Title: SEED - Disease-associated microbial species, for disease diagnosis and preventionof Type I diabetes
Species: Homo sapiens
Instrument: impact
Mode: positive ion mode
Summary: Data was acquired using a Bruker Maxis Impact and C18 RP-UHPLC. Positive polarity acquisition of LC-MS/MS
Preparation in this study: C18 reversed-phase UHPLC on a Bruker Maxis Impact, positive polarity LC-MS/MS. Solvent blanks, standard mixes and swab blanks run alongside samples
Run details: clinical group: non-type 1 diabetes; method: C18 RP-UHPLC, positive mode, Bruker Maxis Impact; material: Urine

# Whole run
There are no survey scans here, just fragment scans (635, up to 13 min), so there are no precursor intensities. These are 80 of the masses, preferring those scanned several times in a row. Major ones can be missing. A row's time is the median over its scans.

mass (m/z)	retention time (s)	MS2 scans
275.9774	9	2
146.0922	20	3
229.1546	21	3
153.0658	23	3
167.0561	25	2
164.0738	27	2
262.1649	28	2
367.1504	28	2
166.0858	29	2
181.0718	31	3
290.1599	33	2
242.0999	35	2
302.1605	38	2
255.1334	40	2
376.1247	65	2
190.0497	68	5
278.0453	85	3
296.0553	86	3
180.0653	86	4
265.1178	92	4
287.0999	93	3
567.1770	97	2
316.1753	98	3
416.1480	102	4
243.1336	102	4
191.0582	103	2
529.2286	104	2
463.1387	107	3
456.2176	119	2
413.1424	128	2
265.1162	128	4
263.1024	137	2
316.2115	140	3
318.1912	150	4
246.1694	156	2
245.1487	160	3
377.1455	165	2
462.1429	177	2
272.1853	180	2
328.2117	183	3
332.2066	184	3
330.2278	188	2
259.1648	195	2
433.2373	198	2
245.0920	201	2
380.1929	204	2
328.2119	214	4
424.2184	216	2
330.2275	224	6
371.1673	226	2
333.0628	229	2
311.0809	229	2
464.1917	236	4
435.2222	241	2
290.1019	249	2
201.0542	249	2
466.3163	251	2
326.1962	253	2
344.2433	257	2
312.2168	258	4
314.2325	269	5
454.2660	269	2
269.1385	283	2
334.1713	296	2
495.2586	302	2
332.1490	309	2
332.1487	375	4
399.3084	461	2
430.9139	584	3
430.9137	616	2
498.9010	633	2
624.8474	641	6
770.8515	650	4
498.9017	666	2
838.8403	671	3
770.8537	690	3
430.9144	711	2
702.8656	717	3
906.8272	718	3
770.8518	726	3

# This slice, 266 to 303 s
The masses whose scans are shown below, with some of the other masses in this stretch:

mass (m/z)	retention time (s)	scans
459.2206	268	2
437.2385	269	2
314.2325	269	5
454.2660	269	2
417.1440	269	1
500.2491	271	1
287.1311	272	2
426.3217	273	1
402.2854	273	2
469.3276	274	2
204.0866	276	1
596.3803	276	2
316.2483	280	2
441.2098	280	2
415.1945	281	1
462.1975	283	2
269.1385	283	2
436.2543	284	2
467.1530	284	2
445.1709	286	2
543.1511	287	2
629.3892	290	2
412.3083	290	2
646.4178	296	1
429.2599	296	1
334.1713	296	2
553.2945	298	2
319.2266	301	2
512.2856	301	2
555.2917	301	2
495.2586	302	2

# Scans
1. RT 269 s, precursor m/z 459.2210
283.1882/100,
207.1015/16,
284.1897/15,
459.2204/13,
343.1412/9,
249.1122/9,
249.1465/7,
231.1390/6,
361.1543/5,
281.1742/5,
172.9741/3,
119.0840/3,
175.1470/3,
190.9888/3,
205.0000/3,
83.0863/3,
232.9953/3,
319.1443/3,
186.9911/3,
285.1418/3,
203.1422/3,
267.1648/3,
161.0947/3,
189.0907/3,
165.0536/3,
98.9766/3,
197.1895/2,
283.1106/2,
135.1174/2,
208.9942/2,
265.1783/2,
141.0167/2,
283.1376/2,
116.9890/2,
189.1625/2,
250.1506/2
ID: Ion C20H36NaO10+, likely [M+Na]+ of C20H36O10; structure open.
Peaks:
207.1015 = C12H15O3+
231.1390 = C15H19O2+
249.1122 = C14H17O4+
249.1465 = C13H22NaO3+
281.1742 = C16H25O4+
283.1882 = C14H28NaO4+
459.2204 = C20H36NaO10+ (precursor)

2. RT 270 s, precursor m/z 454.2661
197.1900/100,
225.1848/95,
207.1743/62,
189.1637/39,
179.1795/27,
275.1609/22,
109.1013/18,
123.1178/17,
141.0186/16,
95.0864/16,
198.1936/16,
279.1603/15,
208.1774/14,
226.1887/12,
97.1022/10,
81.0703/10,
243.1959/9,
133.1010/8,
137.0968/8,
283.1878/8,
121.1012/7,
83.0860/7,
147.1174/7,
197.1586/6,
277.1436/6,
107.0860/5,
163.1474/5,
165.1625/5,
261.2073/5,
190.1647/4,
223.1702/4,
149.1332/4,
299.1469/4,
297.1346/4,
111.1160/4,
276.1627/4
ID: Appears at about the same time as scan 1, and the two masses fit one molecule, C20H36O10, as [M+Na]+ there and [M+NH4]+ here. That would make the ion C20H40NO10+.
Peaks:
81.0703 = C6H9+
83.0860 = C6H11+
95.0864 = C7H11+
107.0860 = C8H11+
109.1013 = C8H13+
121.1012 = C9H13+
133.1010 = C10H13+
137.0968 = C9H13O+
141.0186 = C6H5O4+
147.1174 = C11H15+
149.1332 = C11H17+
163.1474 = C12H19+
179.1795 = C13H23+
189.1637 = C14H21+
197.1900 = C13H25O+
207.1743 = C14H23O+
223.1702 = C14H23O2+
225.1848 = C14H25O2+
243.1959 = C14H27O3+
261.2073 = C14H29O4+

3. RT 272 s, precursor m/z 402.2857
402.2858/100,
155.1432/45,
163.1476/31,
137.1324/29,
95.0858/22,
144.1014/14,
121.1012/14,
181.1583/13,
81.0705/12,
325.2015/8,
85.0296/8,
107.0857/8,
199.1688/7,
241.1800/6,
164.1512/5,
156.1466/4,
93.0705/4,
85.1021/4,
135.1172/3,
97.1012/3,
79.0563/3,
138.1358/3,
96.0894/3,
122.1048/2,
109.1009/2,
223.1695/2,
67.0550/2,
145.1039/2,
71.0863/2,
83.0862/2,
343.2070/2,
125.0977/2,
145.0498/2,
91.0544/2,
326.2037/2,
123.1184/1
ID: Ion C21H40NO6+, likely [M+H]+ of C21H39NO6; structure open.
Peaks:
67.0550 = C5H7+
71.0863 = C5H11+
81.0705 = C6H9+
85.1021 = C6H13+
93.0705 = C7H9+
95.0858 = C7H11+
97.1012 = C7H13+
107.0857 = C8H11+
109.1009 = C8H13+
121.1012 = C9H13+
135.1172 = C10H15+
137.1324 = C10H17+
144.1014 = C7H14NO2+
155.1432 = C10H19O+
163.1476 = C12H19+
181.1583 = C12H21O+
199.1688 = C12H23O2+
223.1695 = C14H23O2+
241.1800 = C14H25O3+
325.2015 = C18H29O5+
402.2858 = C21H40NO6+ (precursor)

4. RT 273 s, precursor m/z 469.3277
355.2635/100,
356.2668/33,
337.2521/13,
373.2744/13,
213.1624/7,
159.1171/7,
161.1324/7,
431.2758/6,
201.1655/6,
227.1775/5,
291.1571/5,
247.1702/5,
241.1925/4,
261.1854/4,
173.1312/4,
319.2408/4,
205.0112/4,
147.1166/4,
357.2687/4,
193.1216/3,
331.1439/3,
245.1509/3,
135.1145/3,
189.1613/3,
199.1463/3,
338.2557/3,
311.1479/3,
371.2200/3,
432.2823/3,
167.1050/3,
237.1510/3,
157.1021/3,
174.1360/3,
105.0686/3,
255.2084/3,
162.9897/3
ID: Small ions: 161.1324 C12H17+, 159.1171 C12H15+. Formula: undetermined. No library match. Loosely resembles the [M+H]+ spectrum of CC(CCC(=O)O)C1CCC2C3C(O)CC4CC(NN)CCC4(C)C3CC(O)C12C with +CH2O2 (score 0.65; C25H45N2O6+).

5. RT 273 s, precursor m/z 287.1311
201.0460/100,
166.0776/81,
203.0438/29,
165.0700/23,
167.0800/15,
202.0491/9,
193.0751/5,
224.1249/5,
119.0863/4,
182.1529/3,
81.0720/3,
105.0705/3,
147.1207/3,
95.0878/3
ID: [M+H]+ of C17H19ClN2, probably 1-[(4-Chlorophenyl)phenylmethyl]piperazine, Clc1ccc(C(c2ccccc2)N2CCNCC2)cc1. Class: Benzene and substituted derivatives.
Candidates for C17H19ClN2 [M+H]+, with the chance of each:
1-[(4-Chlorophenyl)phenylmethyl]piperazine, Clc1ccc(C(c2ccccc2)N2CCNCC2)cc1, p=86%
not listed, p=14%
Peaks:
119.0863 = C9H11+
165.0700 = C13H9+
166.0776 = C13H10+•
201.0460 = C13H10Cl+ (loss of C4H10N2)

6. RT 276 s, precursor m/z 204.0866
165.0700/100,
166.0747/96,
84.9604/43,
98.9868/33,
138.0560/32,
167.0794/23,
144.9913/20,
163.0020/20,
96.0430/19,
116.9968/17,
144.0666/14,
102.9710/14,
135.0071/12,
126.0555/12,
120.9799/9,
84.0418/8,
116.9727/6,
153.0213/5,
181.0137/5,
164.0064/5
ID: Tentative composition C8H14NO5+. This spectrum alone may not be enough to confirm it. Some main peaks are unassigned, so the spectrum may be mixed.

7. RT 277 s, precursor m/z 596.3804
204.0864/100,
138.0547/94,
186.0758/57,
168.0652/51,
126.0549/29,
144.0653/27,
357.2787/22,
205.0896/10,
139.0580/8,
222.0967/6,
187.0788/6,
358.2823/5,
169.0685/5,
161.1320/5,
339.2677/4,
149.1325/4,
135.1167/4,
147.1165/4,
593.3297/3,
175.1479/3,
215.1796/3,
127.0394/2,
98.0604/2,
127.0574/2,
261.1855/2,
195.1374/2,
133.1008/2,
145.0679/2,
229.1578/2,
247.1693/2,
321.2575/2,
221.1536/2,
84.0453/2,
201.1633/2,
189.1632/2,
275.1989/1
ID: Tentatively CC(=O)NC1C(OC2CC3C4CCC(C(C)CCC(=O)O)C4(C)CCC3C3(C)CCC(O)CC23)OC(CO)C(O)C1O or a related isomer (C32H53NO9, [M+H]+). Class: Steroids and steroid derivatives.
Candidates for C32H53NO9 [M+H]+, with the chance of each:
CC(=O)NC1C(OC2CC3C4CCC(C(C)CCC(=O)O)C4(C)CCC3C3(C)CCC(O)CC23)OC(CO)C(O)C1O, p=11%
CC(=O)NC1C(OC2CCC3(C)C(C2)CC(O)C2C3CCC3(C)C(C(C)CCC(=O)O)CCC23)OC(CO)C(O)C1O, p=8%
CC(=O)NC1C(OC2CC3CC(O)CCC3(C)C3CCC4(C)C(C(C)CCC(=O)O)CCC4C23)OC(CO)C(O)C1O, p=5%
CC(=O)NC1C(OC2CCC3(C)C(CCC4C3CC(O)C3(C)C(C(C)CCC(=O)O)CCC43)C2)OC(CO)C(O)C1O, p=5%
CC(=O)NC1C(OC2CCC3(C)C(C2)C(O)CC2C4CCC(C(C)CCC(=O)O)C4(C)CCC23)OC(CO)C(O)C1O, p=4%
not listed, p=67%
Peaks:
126.0549 = C6H8NO2+
138.0547 = C7H8NO2+
144.0653 = C6H10NO3+
161.1320 = C12H17+
168.0652 = C8H10NO3+
186.0758 = C8H12NO4+
204.0864 = C8H14NO5+
222.0967 = C8H16NO6+
357.2787 = C24H37O2+

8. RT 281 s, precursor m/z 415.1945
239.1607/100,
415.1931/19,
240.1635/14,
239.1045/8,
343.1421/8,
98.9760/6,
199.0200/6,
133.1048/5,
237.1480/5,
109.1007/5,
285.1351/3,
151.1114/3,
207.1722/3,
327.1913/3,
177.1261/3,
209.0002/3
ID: Tentative composition C20H31O9+. This ion alone may not settle the call. Some main peaks are unassigned, so the spectrum may be mixed.

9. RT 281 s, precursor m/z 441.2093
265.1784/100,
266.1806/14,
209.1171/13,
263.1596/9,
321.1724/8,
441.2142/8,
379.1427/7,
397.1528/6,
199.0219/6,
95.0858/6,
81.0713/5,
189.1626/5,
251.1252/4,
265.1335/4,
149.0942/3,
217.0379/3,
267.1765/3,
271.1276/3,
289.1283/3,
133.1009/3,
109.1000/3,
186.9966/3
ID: Ion C20H34NaO9+, likely [M+Na]+ of C20H34O9; structure open.
Peaks:
95.0858 = C7H11+
189.1626 = C14H21+
199.0219 = C6H8NaO6+
209.1171 = C12H17O3+
251.1252 = C12H20NaO4+
265.1784 = C14H26NaO3+
441.2142 = C20H34NaO9+ (precursor)

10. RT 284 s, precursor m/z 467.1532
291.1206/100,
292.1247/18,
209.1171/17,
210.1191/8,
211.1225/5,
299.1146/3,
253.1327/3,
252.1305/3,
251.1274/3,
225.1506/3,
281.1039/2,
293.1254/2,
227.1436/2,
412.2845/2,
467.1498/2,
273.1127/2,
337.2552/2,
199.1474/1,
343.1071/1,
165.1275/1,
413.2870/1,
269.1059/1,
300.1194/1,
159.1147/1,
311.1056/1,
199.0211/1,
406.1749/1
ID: Ion C20H28NaO11+, likely [M+Na]+ of C20H28O11; structure open.
Peaks:
209.1171 = C12H17O3+
291.1206 = C14H20NaO5+
467.1498 = C20H28NaO11+ (precursor)

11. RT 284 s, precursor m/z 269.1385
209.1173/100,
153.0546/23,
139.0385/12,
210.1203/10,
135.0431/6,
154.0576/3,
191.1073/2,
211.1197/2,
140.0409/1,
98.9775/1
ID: [M+H]+ of C14H20O5; best candidate, uncertain: CCCCCc1oc(CCC(=O)O)c(C(=O)O)c1C.
Candidates for C14H20O5 [M+H]+, with the chance of each:
CCCCCc1oc(CCC(=O)O)c(C(=O)O)c1C, p=62%
not listed, p=38%
Peaks:
135.0431 = C8H7O2+
139.0385 = C7H7O3+
153.0546 = C8H9O3+
209.1173 = C12H17O3+ (loss of C2H4O2)

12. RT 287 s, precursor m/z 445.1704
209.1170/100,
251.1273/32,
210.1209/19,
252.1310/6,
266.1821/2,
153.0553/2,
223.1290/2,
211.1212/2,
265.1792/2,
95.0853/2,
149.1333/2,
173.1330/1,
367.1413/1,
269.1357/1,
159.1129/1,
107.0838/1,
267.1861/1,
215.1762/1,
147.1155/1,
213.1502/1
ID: Comes out with scan 10, and the two masses fit one molecule, C20H28O11, as [M+Na]+ there and [M+H]+ here. The ion is then C20H29O11+.
Candidates for C20H28O11 [M+H]+, with the chance of each:
CCCCCc1oc(CCC(=O)OC2OC(C(=O)O)C(O)C(O)C2O)c(C(=O)O)c1C (in silico), p=11%
not listed, p=89%
Peaks:
209.1170 = C12H17O3+
251.1273 = C14H19O4+

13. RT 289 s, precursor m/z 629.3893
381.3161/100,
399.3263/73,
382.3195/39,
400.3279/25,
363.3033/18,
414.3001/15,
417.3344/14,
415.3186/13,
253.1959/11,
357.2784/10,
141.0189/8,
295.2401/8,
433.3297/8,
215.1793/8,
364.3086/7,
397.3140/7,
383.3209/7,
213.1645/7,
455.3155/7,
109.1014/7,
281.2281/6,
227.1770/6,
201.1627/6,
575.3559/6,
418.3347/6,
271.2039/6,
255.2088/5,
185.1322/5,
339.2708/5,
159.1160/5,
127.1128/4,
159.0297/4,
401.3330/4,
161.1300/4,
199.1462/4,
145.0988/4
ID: Ion C33H57O11+, likely [M+H]+ of C33H56O11; structure open.

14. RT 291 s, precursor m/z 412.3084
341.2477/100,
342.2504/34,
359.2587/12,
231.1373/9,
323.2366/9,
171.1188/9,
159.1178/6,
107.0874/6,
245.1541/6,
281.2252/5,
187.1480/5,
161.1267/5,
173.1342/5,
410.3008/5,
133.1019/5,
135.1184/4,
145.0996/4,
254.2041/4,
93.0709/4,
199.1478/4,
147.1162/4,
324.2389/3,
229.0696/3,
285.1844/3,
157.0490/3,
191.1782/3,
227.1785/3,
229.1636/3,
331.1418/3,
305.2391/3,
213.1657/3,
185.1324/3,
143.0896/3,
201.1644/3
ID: [M+NH4]+ of C23H38O5; probably Norcholic acid, CC(CC(=O)O)C1CCC2C3C(O)CC4CC(O)CCC4(C)C3CC(O)C12C or a near isomer. Class: Steroids and steroid derivatives.
Candidates for C23H38O5 [M+NH4]+, with the chance of each:
Norcholic acid, CC(CC(=O)O)C1CCC2C3C(O)CC4CC(O)CCC4(C)C3CC(O)C12C, p=47%
CC(CCC(=O)O)C1CCC2C1C(O)CC1C2C(O)CC2CC(O)CCC21C, p=10%
Noravicholic acid, CC(CC(=O)O)C1C(O)CC2C3C(O)CC4CC(O)CCC4(C)C3CCC21C, p=6%
CC12CCC(O)CC1CC(O)C1C2CC(O)C2(C)C(CCCC(=O)O)CCC12, p=5%
not listed, p=32%
Peaks:
133.1019 = C10H13+
159.1178 = C12H15+
187.1480 = C14H19+
281.2252 = C21H29+
323.2366 = C23H31O+
341.2477 = C23H33O2+
359.2587 = C23H35O3+ (loss of 2 H2O + NH3)

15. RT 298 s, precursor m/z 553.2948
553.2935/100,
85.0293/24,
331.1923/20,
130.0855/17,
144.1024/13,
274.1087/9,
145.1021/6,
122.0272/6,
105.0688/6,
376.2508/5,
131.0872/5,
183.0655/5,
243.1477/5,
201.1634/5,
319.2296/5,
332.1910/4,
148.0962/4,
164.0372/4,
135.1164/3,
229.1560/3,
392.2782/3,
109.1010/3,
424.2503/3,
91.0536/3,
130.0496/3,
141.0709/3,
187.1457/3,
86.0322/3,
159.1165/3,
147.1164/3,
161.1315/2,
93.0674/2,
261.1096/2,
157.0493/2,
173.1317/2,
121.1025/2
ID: Mass differences fit C5H7NO3 to 424.2503. Small ions: 173.1317 C13H17+, 159.1165 C12H15+, 148.0962 C6H14NO3+, 147.1164 C11H15+, 145.1021 C11H13+, 144.1024 C7H14NO2+, 135.1164 C10H15+, 130.0496 C5H8NO3+, 109.1010 C8H13+, 91.0536 C7H7+, 85.0293 C4H5O2+. Formula: undetermined. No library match.

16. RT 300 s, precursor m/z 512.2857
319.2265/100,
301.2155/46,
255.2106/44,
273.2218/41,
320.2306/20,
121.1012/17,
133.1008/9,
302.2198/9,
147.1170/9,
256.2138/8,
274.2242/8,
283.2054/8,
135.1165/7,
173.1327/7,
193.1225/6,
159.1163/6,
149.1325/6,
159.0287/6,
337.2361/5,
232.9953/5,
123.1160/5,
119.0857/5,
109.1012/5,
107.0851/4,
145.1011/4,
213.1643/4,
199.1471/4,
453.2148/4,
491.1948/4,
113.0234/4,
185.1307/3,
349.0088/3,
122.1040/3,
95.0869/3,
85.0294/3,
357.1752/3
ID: Ion C26H42NO9+, likely [M+NH4]+ of C26H38O9; structure open.
Peaks:
107.0851 = C8H11+
109.1012 = C8H13+
119.0857 = C9H11+
121.1012 = C9H13+
123.1160 = C9H15+
133.1008 = C10H13+
135.1165 = C10H15+
145.1011 = C11H13+
147.1170 = C11H15+
149.1325 = C11H17+
159.0287 = C6H7O5+
159.1163 = C12H15+
173.1327 = C13H17+
193.1225 = C12H17O2+
255.2106 = C19H27+
273.2218 = C19H29O+
283.2054 = C20H27O+
301.2155 = C20H29O2+
319.2265 = C20H31O3+
337.2361 = C20H33O4+

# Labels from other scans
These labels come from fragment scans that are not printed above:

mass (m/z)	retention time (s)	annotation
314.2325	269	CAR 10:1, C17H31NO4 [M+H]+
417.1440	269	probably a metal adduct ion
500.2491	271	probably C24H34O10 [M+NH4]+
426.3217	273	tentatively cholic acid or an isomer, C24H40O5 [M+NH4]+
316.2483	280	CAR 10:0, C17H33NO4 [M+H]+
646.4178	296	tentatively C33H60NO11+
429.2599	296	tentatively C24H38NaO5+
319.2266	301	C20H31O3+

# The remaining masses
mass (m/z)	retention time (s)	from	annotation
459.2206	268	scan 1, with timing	probably [M+Na]+ of the molecule that gives 454.2660 (C20H36O10)
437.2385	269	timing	probably [M+H]+ of the molecule that gives 454.2660 (C20H36O10)
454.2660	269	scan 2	probably C20H36O10 [M+NH4]+
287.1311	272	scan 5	likely 1-[(4-Chlorophenyl)phenylmethyl]piperazine, C17H19ClN2 [M+H]+
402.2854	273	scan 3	probably C21H39NO6 [M+H]+
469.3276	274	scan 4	not assigned
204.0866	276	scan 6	tentatively C8H14NO5+ (the spectrum may be mixed)
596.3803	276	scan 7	tentatively CC(=O)NC1C(OC2CC3C4CCC(C(C)CCC(=O)O)C4(C)CCC3C3(C)CCC(O)CC23)OC(CO)C(O)C1O or an isomer, C32H53NO9 [M+H]+
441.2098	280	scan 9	probably C20H34O9 [M+Na]+
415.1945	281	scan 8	tentatively C20H31O9+ (the spectrum may be mixed)
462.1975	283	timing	probably [M+NH4]+ of the molecule that gives 445.1709 (C20H28O11)
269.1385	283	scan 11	tentatively CCCCCc1oc(CCC(=O)O)c(C(=O)O)c1C, C14H20O5 [M+H]+
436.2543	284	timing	probably [M+NH4]+ of the molecule that gives 441.2098 (C20H34O9)
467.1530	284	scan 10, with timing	probably [M+Na]+ of the molecule that gives 445.1709 (C20H28O11)
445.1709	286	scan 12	probably C20H28O11 [M+H]+
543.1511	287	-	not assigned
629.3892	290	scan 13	probably C33H56O11 [M+H]+
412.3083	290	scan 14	likely Norcholic acid or an isomer, C23H38O5 [M+NH4]+
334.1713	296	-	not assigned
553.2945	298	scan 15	not assigned
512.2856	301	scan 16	probably C26H38O9 [M+NH4]+
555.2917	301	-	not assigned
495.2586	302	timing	probably [M+H]+ of the molecule that gives 512.2856 (C26H38O9)

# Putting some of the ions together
- At 269 s, 3 masses probably come from one molecule, C20H36O10: 454.2660 [M+NH4]+, 437.2385 [M+H]+ and 459.2206 [M+Na]+.
- At 280 s, 2 masses probably come from one molecule, C20H34O9: 441.2098 [M+Na]+ and 436.2543 [M+NH4]+.
- At 286 s, 3 masses probably come from one molecule, C20H28O11: 445.1709 [M+H]+, 467.1530 [M+Na]+ and 462.1975 [M+NH4]+.
- At 301 s, 2 masses probably come from one molecule, C26H38O9: 512.2856 [M+NH4]+ and 495.2586 [M+H]+.